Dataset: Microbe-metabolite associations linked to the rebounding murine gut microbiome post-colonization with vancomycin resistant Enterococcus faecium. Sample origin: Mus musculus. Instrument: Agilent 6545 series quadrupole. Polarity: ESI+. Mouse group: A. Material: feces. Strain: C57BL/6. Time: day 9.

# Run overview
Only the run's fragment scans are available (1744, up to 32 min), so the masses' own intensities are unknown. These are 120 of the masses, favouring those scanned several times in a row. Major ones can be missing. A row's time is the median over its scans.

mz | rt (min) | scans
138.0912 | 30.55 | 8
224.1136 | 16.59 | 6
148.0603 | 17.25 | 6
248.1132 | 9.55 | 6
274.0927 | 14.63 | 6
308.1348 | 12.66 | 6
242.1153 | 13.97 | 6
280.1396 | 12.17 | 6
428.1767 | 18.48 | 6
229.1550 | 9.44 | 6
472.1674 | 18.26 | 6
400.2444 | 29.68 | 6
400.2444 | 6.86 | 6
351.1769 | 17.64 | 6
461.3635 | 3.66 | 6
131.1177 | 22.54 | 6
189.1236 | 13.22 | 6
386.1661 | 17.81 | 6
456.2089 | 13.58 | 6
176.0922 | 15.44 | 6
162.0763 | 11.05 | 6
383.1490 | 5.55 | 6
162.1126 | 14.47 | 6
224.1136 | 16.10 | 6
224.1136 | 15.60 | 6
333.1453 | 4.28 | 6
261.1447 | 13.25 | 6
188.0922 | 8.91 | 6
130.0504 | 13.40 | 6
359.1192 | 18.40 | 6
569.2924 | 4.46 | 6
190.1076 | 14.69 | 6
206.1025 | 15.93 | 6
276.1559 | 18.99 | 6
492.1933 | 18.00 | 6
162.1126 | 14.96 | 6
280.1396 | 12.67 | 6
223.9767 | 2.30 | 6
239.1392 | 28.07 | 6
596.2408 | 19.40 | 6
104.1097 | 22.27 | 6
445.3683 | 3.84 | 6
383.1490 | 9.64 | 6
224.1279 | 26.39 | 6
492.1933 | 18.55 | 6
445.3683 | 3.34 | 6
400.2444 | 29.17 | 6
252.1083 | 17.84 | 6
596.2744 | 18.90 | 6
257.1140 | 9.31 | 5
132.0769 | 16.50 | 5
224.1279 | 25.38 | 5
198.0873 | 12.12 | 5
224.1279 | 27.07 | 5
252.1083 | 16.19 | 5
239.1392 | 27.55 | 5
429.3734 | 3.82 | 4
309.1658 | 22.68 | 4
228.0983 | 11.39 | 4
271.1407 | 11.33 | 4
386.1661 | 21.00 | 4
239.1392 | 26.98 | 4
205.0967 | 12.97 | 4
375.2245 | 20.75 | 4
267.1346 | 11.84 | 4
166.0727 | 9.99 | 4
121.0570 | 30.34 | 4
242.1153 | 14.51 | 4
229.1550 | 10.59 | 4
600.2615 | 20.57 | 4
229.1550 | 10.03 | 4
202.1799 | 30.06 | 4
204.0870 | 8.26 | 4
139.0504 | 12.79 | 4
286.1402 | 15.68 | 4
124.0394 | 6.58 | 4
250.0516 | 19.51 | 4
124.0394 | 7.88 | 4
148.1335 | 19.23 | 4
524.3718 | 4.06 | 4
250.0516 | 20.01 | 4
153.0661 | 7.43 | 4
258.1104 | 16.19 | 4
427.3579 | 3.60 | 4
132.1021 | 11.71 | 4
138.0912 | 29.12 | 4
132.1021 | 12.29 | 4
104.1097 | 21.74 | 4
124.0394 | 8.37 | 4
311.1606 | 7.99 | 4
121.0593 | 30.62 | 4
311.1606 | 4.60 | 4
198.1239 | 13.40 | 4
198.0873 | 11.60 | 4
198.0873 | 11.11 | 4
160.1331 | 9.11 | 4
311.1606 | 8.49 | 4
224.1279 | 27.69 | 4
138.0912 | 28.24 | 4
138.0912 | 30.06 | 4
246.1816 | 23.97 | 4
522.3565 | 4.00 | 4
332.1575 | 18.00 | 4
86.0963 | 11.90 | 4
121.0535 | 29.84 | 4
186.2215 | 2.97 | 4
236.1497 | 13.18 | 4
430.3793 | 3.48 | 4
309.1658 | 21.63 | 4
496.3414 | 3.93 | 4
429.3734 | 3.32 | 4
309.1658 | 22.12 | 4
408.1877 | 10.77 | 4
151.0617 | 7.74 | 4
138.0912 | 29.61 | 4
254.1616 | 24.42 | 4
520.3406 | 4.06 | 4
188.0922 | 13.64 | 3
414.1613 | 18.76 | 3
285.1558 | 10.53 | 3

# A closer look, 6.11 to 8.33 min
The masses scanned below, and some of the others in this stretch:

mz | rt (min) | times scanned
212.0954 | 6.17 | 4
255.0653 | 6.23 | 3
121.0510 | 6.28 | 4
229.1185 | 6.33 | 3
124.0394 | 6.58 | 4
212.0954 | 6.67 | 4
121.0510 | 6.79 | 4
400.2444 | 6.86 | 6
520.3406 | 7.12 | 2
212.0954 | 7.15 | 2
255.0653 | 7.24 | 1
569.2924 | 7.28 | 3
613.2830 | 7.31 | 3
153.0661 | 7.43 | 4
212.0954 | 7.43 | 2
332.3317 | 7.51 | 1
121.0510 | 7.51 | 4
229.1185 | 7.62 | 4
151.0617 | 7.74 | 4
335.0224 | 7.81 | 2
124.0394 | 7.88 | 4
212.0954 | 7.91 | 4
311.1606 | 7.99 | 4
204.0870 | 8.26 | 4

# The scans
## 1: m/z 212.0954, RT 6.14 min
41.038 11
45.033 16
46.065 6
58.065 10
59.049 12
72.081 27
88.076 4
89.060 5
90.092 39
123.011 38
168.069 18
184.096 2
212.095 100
Composition C7H18NO4S+; not identified further.
Fragment ions: 212.095 C7H18NO4S+ (precursor) | 168.069 C5H14NO3S+ loss of C2H4O | 123.011 C3H7O3S+ loss of C4H11NO | 90.092 C4H12NO+ | 89.060 C4H9O2+ | 88.076 C4H10NO+ | 72.081 C4H10N+ | 59.049 C3H7O+ | 58.065 C3H8N+ | 46.065 C2H8N+ | 45.033 C2H5O+ | 41.038 C3H5+

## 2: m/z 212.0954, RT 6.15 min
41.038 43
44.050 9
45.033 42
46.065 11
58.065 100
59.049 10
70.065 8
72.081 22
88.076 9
[M]+ of C7H18NO4S, probably C[N+](C)(CCO)CCCS(=O)(=O)[O-]. Class: Organic sulfonic acids and derivatives.
Fragment ions: 88.076 C4H10NO+ | 72.081 C4H10N+ | 70.065 C4H8N+ | 59.049 C3H7O+ | 58.065 C3H8N+ dimethyliminium | 46.065 C2H8N+ | 45.033 C2H5O+ | 44.050 C2H6N+ | 41.038 C3H5+
Ranked candidates for C7H17NO4S [M]+: C[N+](C)(CCO)CCCS(=O)(=O)[O-] 81% | none of these 19%

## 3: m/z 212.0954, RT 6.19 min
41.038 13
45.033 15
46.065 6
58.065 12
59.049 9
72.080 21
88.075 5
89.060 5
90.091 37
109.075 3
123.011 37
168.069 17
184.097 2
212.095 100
Composition C7H18NO4S+; not identified further.
Fragment ions: 212.095 C7H18NO4S+ (precursor) | 168.069 C5H14NO3S+ loss of C2H4O | 123.011 C3H7O3S+ loss of C4H11NO | 90.091 C4H12NO+ | 89.060 C4H9O2+ | 88.075 C4H10NO+ | 72.080 C4H10N+ | 59.049 C3H7O+ | 58.065 C3H8N+ | 46.065 C2H8N+ | 45.033 C2H5O+ | 41.038 C3H5+

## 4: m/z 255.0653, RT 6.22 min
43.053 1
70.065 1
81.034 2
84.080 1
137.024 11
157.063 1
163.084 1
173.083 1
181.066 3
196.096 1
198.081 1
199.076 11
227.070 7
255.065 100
Losses from the precursor: CO to 227.070. By mass alone: 81.034 C5H5O+, 70.065 C4H8N+. Formula: undetermined. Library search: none.

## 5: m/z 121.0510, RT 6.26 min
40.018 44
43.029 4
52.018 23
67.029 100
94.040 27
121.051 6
Level 2: Purine | C5H4N4 | [M+H]+ | c1ncc2nc[nH]c2n1.
Fragment ions: 121.051 C5H5N4+ (precursor) | 94.040 C4H4N3+ loss of HCN | 67.029 C3H3N2+ loss of C2H2N2 | 52.018 C3H2N+ loss of C2H3N3 | 40.018 C2H2N+ loss of C3H3N3

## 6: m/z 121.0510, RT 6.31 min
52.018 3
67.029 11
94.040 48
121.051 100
[M+H]+ of C5H4N4, probably Purine, c1ncc2nc[nH]c2n1.
Fragment ions: 121.051 C5H5N4+ (precursor) | 94.040 C4H4N3+ loss of HCN | 67.029 C3H3N2+ loss of C2H2N2 | 52.018 C3H2N+ loss of C2H3N3
Ranked candidates for C5H4N4 [M+H]+: Purine, c1ncc2nc[nH]c2n1 86% | none of these 14%

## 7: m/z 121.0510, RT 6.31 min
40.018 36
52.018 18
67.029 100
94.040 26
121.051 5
C5H4N4, seen as [M+H]+. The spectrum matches Purine, c1ncc2nc[nH]c2n1 (MSI level 2).
Fragment ions: 121.051 C5H5N4+ (precursor) | 94.040 C4H4N3+ loss of HCN | 67.029 C3H3N2+ loss of C2H2N2 | 52.018 C3H2N+ loss of C2H3N3 | 40.018 C2H2N+ loss of C3H3N3

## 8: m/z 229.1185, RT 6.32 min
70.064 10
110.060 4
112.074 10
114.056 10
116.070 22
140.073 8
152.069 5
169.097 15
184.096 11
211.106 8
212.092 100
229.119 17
Ion C10H17N2O4+, likely [M+H]+ of C10H16N2O4; structure open.
Fragment ions: 229.119 C10H17N2O4+ (precursor) | 212.092 C10H14NO4+ loss of NH3 | 211.106 C10H15N2O3+ loss of H2O | 184.096 C9H14NO3+ loss of CH3NO | 169.097 C8H13N2O2+ loss of C2H4O2 | 152.069 C8H10NO2+ loss of C2H7NO2 | 116.070 C5H10NO2+ | 114.056 C5H8NO2+ | 112.074 C6H10NO+ | 110.060 C6H8NO+ | 70.064 C4H8N+

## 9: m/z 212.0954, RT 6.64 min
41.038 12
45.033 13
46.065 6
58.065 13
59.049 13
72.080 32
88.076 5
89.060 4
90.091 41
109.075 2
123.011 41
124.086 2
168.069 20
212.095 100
Composition C7H18NO4S+; not identified further. Class: Organic sulfonic acids and derivatives.
Fragment ions: 212.095 C7H18NO4S+ (precursor) | 168.069 C5H14NO3S+ loss of C2H4O | 123.011 C3H7O3S+ loss of C4H11NO | 90.091 C4H12NO+ | 89.060 C4H9O2+ | 88.076 C4H10NO+ | 72.080 C4H10N+ | 59.049 C3H7O+ | 58.065 C3H8N+ | 46.065 C2H8N+ | 45.033 C2H5O+ | 41.038 C3H5+

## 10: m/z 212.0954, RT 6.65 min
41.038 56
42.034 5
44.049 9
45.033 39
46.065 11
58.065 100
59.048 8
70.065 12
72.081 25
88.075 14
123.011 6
[M]+ of C7H18NO4S, probably C[N+](C)(CCO)CCCS(=O)(=O)[O-].
Fragment ions: 123.011 C3H7O3S+ loss of C4H11NO | 88.075 C4H10NO+ | 72.081 C4H10N+ | 70.065 C4H8N+ | 59.048 C3H7O+ | 58.065 C3H8N+ dimethyliminium | 46.065 C2H8N+ | 45.033 C2H5O+ | 44.049 C2H6N+ | 42.034 C2H4N+ | 41.038 C3H5+
Ranked candidates for C7H17NO4S [M]+: C[N+](C)(CCO)CCCS(=O)(=O)[O-] 81% | none of these 19%

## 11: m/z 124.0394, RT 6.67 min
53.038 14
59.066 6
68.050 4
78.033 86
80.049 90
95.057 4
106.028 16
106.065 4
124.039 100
[M+H]+ of C6H5NO2, probably nicotinic acid, O=C(O)c1cccnc1.
Fragment ions: 124.039 C6H6NO2+ (precursor) | 106.028 C6H4NO+ loss of H2O | 80.049 C5H6N+ loss of CO2 | 78.033 C5H4N+ loss of CH2O2 | 53.038 C4H5+ loss of C2HNO2
Ranked candidates for C6H5NO2 [M+H]+: nicotinic acid, O=C(O)c1cccnc1 75% | none of these 25%

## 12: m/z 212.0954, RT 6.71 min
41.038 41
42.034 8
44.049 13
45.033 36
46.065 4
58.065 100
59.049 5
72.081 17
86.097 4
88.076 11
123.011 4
[M]+ of C7H18NO4S, probably C[N+](C)(CCO)CCCS(=O)(=O)[O-].
Fragment ions: 123.011 C3H7O3S+ loss of C4H11NO | 88.076 C4H10NO+ | 86.097 C5H12N+ | 72.081 C4H10N+ | 59.049 C3H7O+ | 58.065 C3H8N+ dimethyliminium | 46.065 C2H8N+ | 45.033 C2H5O+ | 44.049 C2H6N+ | 42.034 C2H4N+ | 41.038 C3H5+
Ranked candidates for C7H17NO4S [M]+: C[N+](C)(CCO)CCCS(=O)(=O)[O-] 81% | none of these 19%

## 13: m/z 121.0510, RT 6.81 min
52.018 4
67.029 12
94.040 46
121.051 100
[M+H]+ of C5H4N4, probably Purine, c1ncc2nc[nH]c2n1.
Fragment ions: 121.051 C5H5N4+ (precursor) | 94.040 C4H4N3+ loss of HCN | 67.029 C3H3N2+ loss of C2H2N2 | 52.018 C3H2N+ loss of C2H3N3
Ranked candidates for C5H4N4 [M+H]+: Purine, c1ncc2nc[nH]c2n1 86% | none of these 14%

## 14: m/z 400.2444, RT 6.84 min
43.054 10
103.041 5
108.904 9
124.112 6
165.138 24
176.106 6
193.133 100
Ion C19H34N3O6+, likely [M+NH4]+ of C19H30N2O6; structure open. A better scan would help confirm this.
Fragment ions: 193.133 C11H17N2O+ | 176.106 C11H14NO+ | 165.138 C10H17N2+ | 124.112 C8H14N+ | 43.054 C3H7+

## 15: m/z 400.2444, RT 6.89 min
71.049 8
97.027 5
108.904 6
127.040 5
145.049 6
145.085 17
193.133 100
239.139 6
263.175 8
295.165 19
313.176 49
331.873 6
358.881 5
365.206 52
Ion C19H34N3O6+, likely [M+NH4]+ of C19H30N2O6; structure open. A better scan would help confirm this.
Fragment ions: 365.206 C19H29N2O5+ loss of H2O + NH3 | 313.176 C15H25N2O5+ loss of C4H9NO | 295.165 C15H23N2O4+ | 263.175 C15H23N2O2+ | 239.139 C12H19N2O3+ | 193.133 C11H17N2O+ | 145.085 C7H13O3+ | 145.049 C6H9O4+ | 97.027 C5H5O2+ | 71.049 C4H7O+

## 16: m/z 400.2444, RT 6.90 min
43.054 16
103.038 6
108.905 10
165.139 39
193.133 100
Ion C19H34N3O6+, likely [M+NH4]+ of C19H30N2O6; structure open. A better scan would help confirm this.
Fragment ions: 193.133 C11H17N2O+ | 165.139 C10H17N2+ | 103.038 C4H7O3+ | 43.054 C3H7+

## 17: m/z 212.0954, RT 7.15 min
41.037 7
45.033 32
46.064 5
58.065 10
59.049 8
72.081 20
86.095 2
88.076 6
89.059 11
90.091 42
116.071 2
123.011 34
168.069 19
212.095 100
Composition C7H18NO4S+; not identified further. Class: Organic sulfonic acids and derivatives.
Fragment ions: 212.095 C7H18NO4S+ (precursor) | 168.069 C5H14NO3S+ loss of C2H4O | 123.011 C3H7O3S+ loss of C4H11NO | 116.071 C5H10NO2+ | 90.091 C4H12NO+ | 89.059 C4H9O2+ | 88.076 C4H10NO+ | 86.095 C5H12N+ | 72.081 C4H10N+ | 59.049 C3H7O+ | 58.065 C3H8N+ | 46.064 C2H8N+ | 45.033 C2H5O+

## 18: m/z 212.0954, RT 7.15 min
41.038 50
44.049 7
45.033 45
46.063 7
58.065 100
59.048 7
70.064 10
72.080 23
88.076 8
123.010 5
[M]+ of C7H18NO4S, probably C[N+](C)(CCO)CCCS(=O)(=O)[O-].
Fragment ions: 88.076 C4H10NO+ | 72.080 C4H10N+ | 70.064 C4H8N+ | 59.048 C3H7O+ | 58.065 C3H8N+ dimethyliminium | 45.033 C2H5O+ | 44.049 C2H6N+ | 41.038 C3H5+
Ranked candidates for C7H17NO4S [M]+: C[N+](C)(CCO)CCCS(=O)(=O)[O-] 81% | none of these 19%

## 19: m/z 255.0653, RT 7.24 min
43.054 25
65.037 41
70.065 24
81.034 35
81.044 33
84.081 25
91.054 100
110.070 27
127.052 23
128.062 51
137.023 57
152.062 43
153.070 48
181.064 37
Losses from the precursor: C2H2O3 to 181.064. By mass alone: 91.054 C7H7+, 84.081 C5H10N+, 81.044 C4H5N2+, 81.034 C5H5O+, 70.065 C4H8N+, 43.054 C3H7+. Possible markers: 91.054 (benzyl or tropylium), 84.081 (lysine or pipecolate immonium), 70.065 (proline immonium). Candidate ion formulas, none certain: C9H12N4O3P+, score 0.31. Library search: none.

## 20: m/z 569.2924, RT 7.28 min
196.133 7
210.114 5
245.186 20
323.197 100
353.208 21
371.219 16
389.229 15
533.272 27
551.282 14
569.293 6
Losses from the precursor: C6H12O6 to 389.229, C12H20O10 to 245.186. Formula: undetermined. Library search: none.

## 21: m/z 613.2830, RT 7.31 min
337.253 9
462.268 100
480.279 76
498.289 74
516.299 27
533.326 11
[M+NH4]+ of C26H45NO10S2; a weak lead is 3-Sulfocholyltaurine, CC(CCC(=O)NCCS(=O)(=O)O)C1CCC2C3C(O)CC4CC(OS(=O)(=O)O)CCC4(C)C3CC(O)C12C or something close to it.
Fragment ions: 533.326 C26H49N2O7S+ loss of SO3 | 516.299 C26H46NO7S+ loss of H3NO3S | 498.289 C23H48NO6S2+ | 337.253 C24H33O+
Ranked candidates for C26H45NO10S2 [M+NH4]+: 3-Sulfocholyltaurine, CC(CCC(=O)NCCS(=O)(=O)O)C1CCC2C3C(O)CC4CC(OS(=O)(=O)O)CCC4(C)C3CC(O)C12C 20% | CC(CCC(=O)NCCS(=O)(=O)O)C1CCC2C3C(OS(=O)(=O)O)CC4CC(O)CCC4(C)C3CC(O)C12C 10% | CC(CCC(=O)NCCS(=O)(=O)O)C1CCC2C3C(OS(=O)(=O)O)C(O)C4CC(O)CCC4(C)C3CCC12C 4% | none of these 66%

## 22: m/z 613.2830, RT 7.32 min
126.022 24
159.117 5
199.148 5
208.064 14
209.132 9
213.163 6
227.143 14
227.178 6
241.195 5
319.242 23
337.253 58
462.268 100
[M+NH4]+ of C26H45NO10S2; a weak lead is 3-Sulfocholyltaurine, CC(CCC(=O)NCCS(=O)(=O)O)C1CCC2C3C(O)CC4CC(OS(=O)(=O)O)CCC4(C)C3CC(O)C12C or something close to it.
Fragment ions: 337.253 C24H33O+ | 241.195 C18H25+ | 227.178 C17H23+ | 227.143 C16H19O+ | 213.163 C16H21+ | 208.064 C7H14NO4S+ | 199.148 C15H19+ | 159.117 C12H15+ | 126.022 C2H8NO3S+
Ranked candidates for C26H45NO10S2 [M+NH4]+: 3-Sulfocholyltaurine, CC(CCC(=O)NCCS(=O)(=O)O)C1CCC2C3C(O)CC4CC(OS(=O)(=O)O)CCC4(C)C3CC(O)C12C 30% | CC(CCC(=O)NCCS(=O)(=O)O)C1CCC2C3C(OS(=O)(=O)O)CC4CC(O)CCC4(C)C3CC(O)C12C 10% | none of these 60%

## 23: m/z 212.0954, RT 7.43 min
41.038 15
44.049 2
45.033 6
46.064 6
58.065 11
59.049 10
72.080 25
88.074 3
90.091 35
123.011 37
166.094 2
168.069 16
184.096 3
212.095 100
Composition C7H18NO4S+; not identified further. Class: Organic sulfonic acids and derivatives.
Fragment ions: 212.095 C7H18NO4S+ (precursor) | 168.069 C5H14NO3S+ loss of C2H4O | 123.011 C3H7O3S+ loss of C4H11NO | 90.091 C4H12NO+ | 72.080 C4H10N+ | 59.049 C3H7O+ | 58.065 C3H8N+ | 46.064 C2H8N+ | 45.033 C2H5O+ | 44.049 C2H6N+ | 41.038 C3H5+

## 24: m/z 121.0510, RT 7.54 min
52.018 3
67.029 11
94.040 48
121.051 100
[M+H]+ of C5H4N4, probably Purine, c1ncc2nc[nH]c2n1.
Fragment ions: 121.051 C5H5N4+ (precursor) | 94.040 C4H4N3+ loss of HCN | 67.029 C3H3N2+ loss of C2H2N2 | 52.018 C3H2N+ loss of C2H3N3
Ranked candidates for C5H4N4 [M+H]+: Purine, c1ncc2nc[nH]c2n1 86% | none of these 14%

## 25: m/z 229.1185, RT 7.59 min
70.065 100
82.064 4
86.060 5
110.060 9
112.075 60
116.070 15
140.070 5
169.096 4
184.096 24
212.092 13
Ion C10H17N2O4+, likely [M+H]+ of C10H16N2O4; structure open. Class: Carboxylic acids and derivatives. A better scan would help confirm this.
Fragment ions: 184.096 C9H14NO3+ loss of CH3NO | 169.096 C8H13N2O2+ loss of C2H4O2 | 140.070 C7H10NO2+ loss of C3H7NO2 | 116.070 C5H10NO2+ | 112.075 C6H10NO+ | 110.060 C6H8NO+ | 86.060 C4H8NO+ | 82.064 C5H8N+ | 70.065 C4H8N+

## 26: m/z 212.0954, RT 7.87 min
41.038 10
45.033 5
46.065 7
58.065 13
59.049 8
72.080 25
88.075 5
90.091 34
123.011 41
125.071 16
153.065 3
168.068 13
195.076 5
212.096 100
Composition C7H18NO4S+; not identified further. Class: Organic sulfonic acids and derivatives.
Fragment ions: 212.096 C7H18NO4S+ (precursor) | 168.068 C5H14NO3S+ loss of C2H4O | 123.011 C3H7O3S+ loss of C4H11NO | 90.091 C4H12NO+ | 88.075 C4H10NO+ | 72.080 C4H10N+ | 59.049 C3H7O+ | 58.065 C3H8N+ | 46.065 C2H8N+ | 45.033 C2H5O+ | 41.038 C3H5+

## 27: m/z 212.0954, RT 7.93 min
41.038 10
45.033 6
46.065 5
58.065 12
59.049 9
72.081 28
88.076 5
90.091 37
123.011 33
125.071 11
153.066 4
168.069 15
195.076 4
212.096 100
Composition C7H18NO4S+; not identified further.
Fragment ions: 212.096 C7H18NO4S+ (precursor) | 168.069 C5H14NO3S+ loss of C2H4O | 123.011 C3H7O3S+ loss of C4H11NO | 90.091 C4H12NO+ | 88.076 C4H10NO+ | 72.081 C4H10N+ | 59.049 C3H7O+ | 58.065 C3H8N+ | 46.065 C2H8N+ | 45.033 C2H5O+ | 41.038 C3H5+

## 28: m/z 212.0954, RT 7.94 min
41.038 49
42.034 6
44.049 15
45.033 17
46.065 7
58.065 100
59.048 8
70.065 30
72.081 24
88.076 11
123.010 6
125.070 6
[M]+ of C7H18NO4S, probably C[N+](C)(CCO)CCCS(=O)(=O)[O-]. Class: Organic sulfonic acids and derivatives.
Fragment ions: 123.010 C3H7O3S+ loss of C4H11NO | 88.076 C4H10NO+ | 72.081 C4H10N+ | 70.065 C4H8N+ | 59.048 C3H7O+ | 58.065 C3H8N+ dimethyliminium | 46.065 C2H8N+ | 45.033 C2H5O+ | 44.049 C2H6N+ | 42.034 C2H4N+ | 41.038 C3H5+
Ranked candidates for C7H17NO4S [M]+: C[N+](C)(CCO)CCCS(=O)(=O)[O-] 81% | none of these 19%

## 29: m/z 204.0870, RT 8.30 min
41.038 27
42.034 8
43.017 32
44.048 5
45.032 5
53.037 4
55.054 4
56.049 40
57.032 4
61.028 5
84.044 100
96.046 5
Composition C8H14NO5+; not identified further.
Fragment ions: 84.044 C4H6NO+ | 61.028 C2H5O2+ | 57.032 C3H5O+ | 56.049 C3H6N+ | 55.054 C4H7+ | 45.032 C2H5O+ | 44.048 C2H6N+ | 43.017 C2H3O+ | 42.034 C2H4N+ | 41.038 C3H5+

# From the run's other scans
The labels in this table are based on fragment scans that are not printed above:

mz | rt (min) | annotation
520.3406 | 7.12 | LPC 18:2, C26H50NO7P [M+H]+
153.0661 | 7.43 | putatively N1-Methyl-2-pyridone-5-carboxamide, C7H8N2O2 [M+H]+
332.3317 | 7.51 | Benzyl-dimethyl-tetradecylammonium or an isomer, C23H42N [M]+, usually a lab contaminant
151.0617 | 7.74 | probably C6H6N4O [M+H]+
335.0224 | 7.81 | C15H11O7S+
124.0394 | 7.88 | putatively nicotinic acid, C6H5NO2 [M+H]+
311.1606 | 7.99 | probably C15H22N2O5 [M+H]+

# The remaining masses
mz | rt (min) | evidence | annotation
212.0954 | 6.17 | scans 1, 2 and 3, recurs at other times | likely C[N+](C)(CCO)CCCS(=O)(=O)[O-], C7H18NO4S [M]+, usually a lab contaminant (perhaps background, or a peak's tail)
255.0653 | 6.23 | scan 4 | unknown
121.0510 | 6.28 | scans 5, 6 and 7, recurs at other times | putatively Purine, C5H4N4 [M+H]+ (perhaps background, or a peak's tail)
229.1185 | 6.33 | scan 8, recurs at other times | probably C10H16N2O4 [M+H]+ (perhaps background, or a peak's tail)
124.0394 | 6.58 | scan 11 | likely nicotinic acid, C6H5NO2 [M+H]+
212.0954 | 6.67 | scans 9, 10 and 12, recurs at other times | likely C[N+](C)(CCO)CCCS(=O)(=O)[O-], C7H18NO4S [M]+, usually a lab contaminant (perhaps background, or a peak's tail)
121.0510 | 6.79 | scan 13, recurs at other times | likely Purine, C5H4N4 [M+H]+ (perhaps background, or a peak's tail)
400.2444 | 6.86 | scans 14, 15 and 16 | probably C19H30N2O6 [M+NH4]+
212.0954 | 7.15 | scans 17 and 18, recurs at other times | likely C[N+](C)(CCO)CCCS(=O)(=O)[O-], C7H18NO4S [M]+, usually a lab contaminant (perhaps background, or a peak's tail)
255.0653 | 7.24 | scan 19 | unknown
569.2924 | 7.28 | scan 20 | unknown
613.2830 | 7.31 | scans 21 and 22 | tentatively 3-Sulfocholyltaurine or an isomer, C26H45NO10S2 [M+NH4]+
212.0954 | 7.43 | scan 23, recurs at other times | C7H18NO4S+ (perhaps background, or a peak's tail)
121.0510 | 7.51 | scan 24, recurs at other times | likely Purine, C5H4N4 [M+H]+ (perhaps background, or a peak's tail)
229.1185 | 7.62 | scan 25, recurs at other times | probably C10H16N2O4 [M+H]+ (perhaps background, or a peak's tail)
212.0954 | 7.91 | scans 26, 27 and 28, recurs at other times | likely C[N+](C)(CCO)CCCS(=O)(=O)[O-], C7H18NO4S [M]+, usually a lab contaminant (perhaps background, or a peak's tail)
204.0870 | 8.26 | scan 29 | C8H14NO5+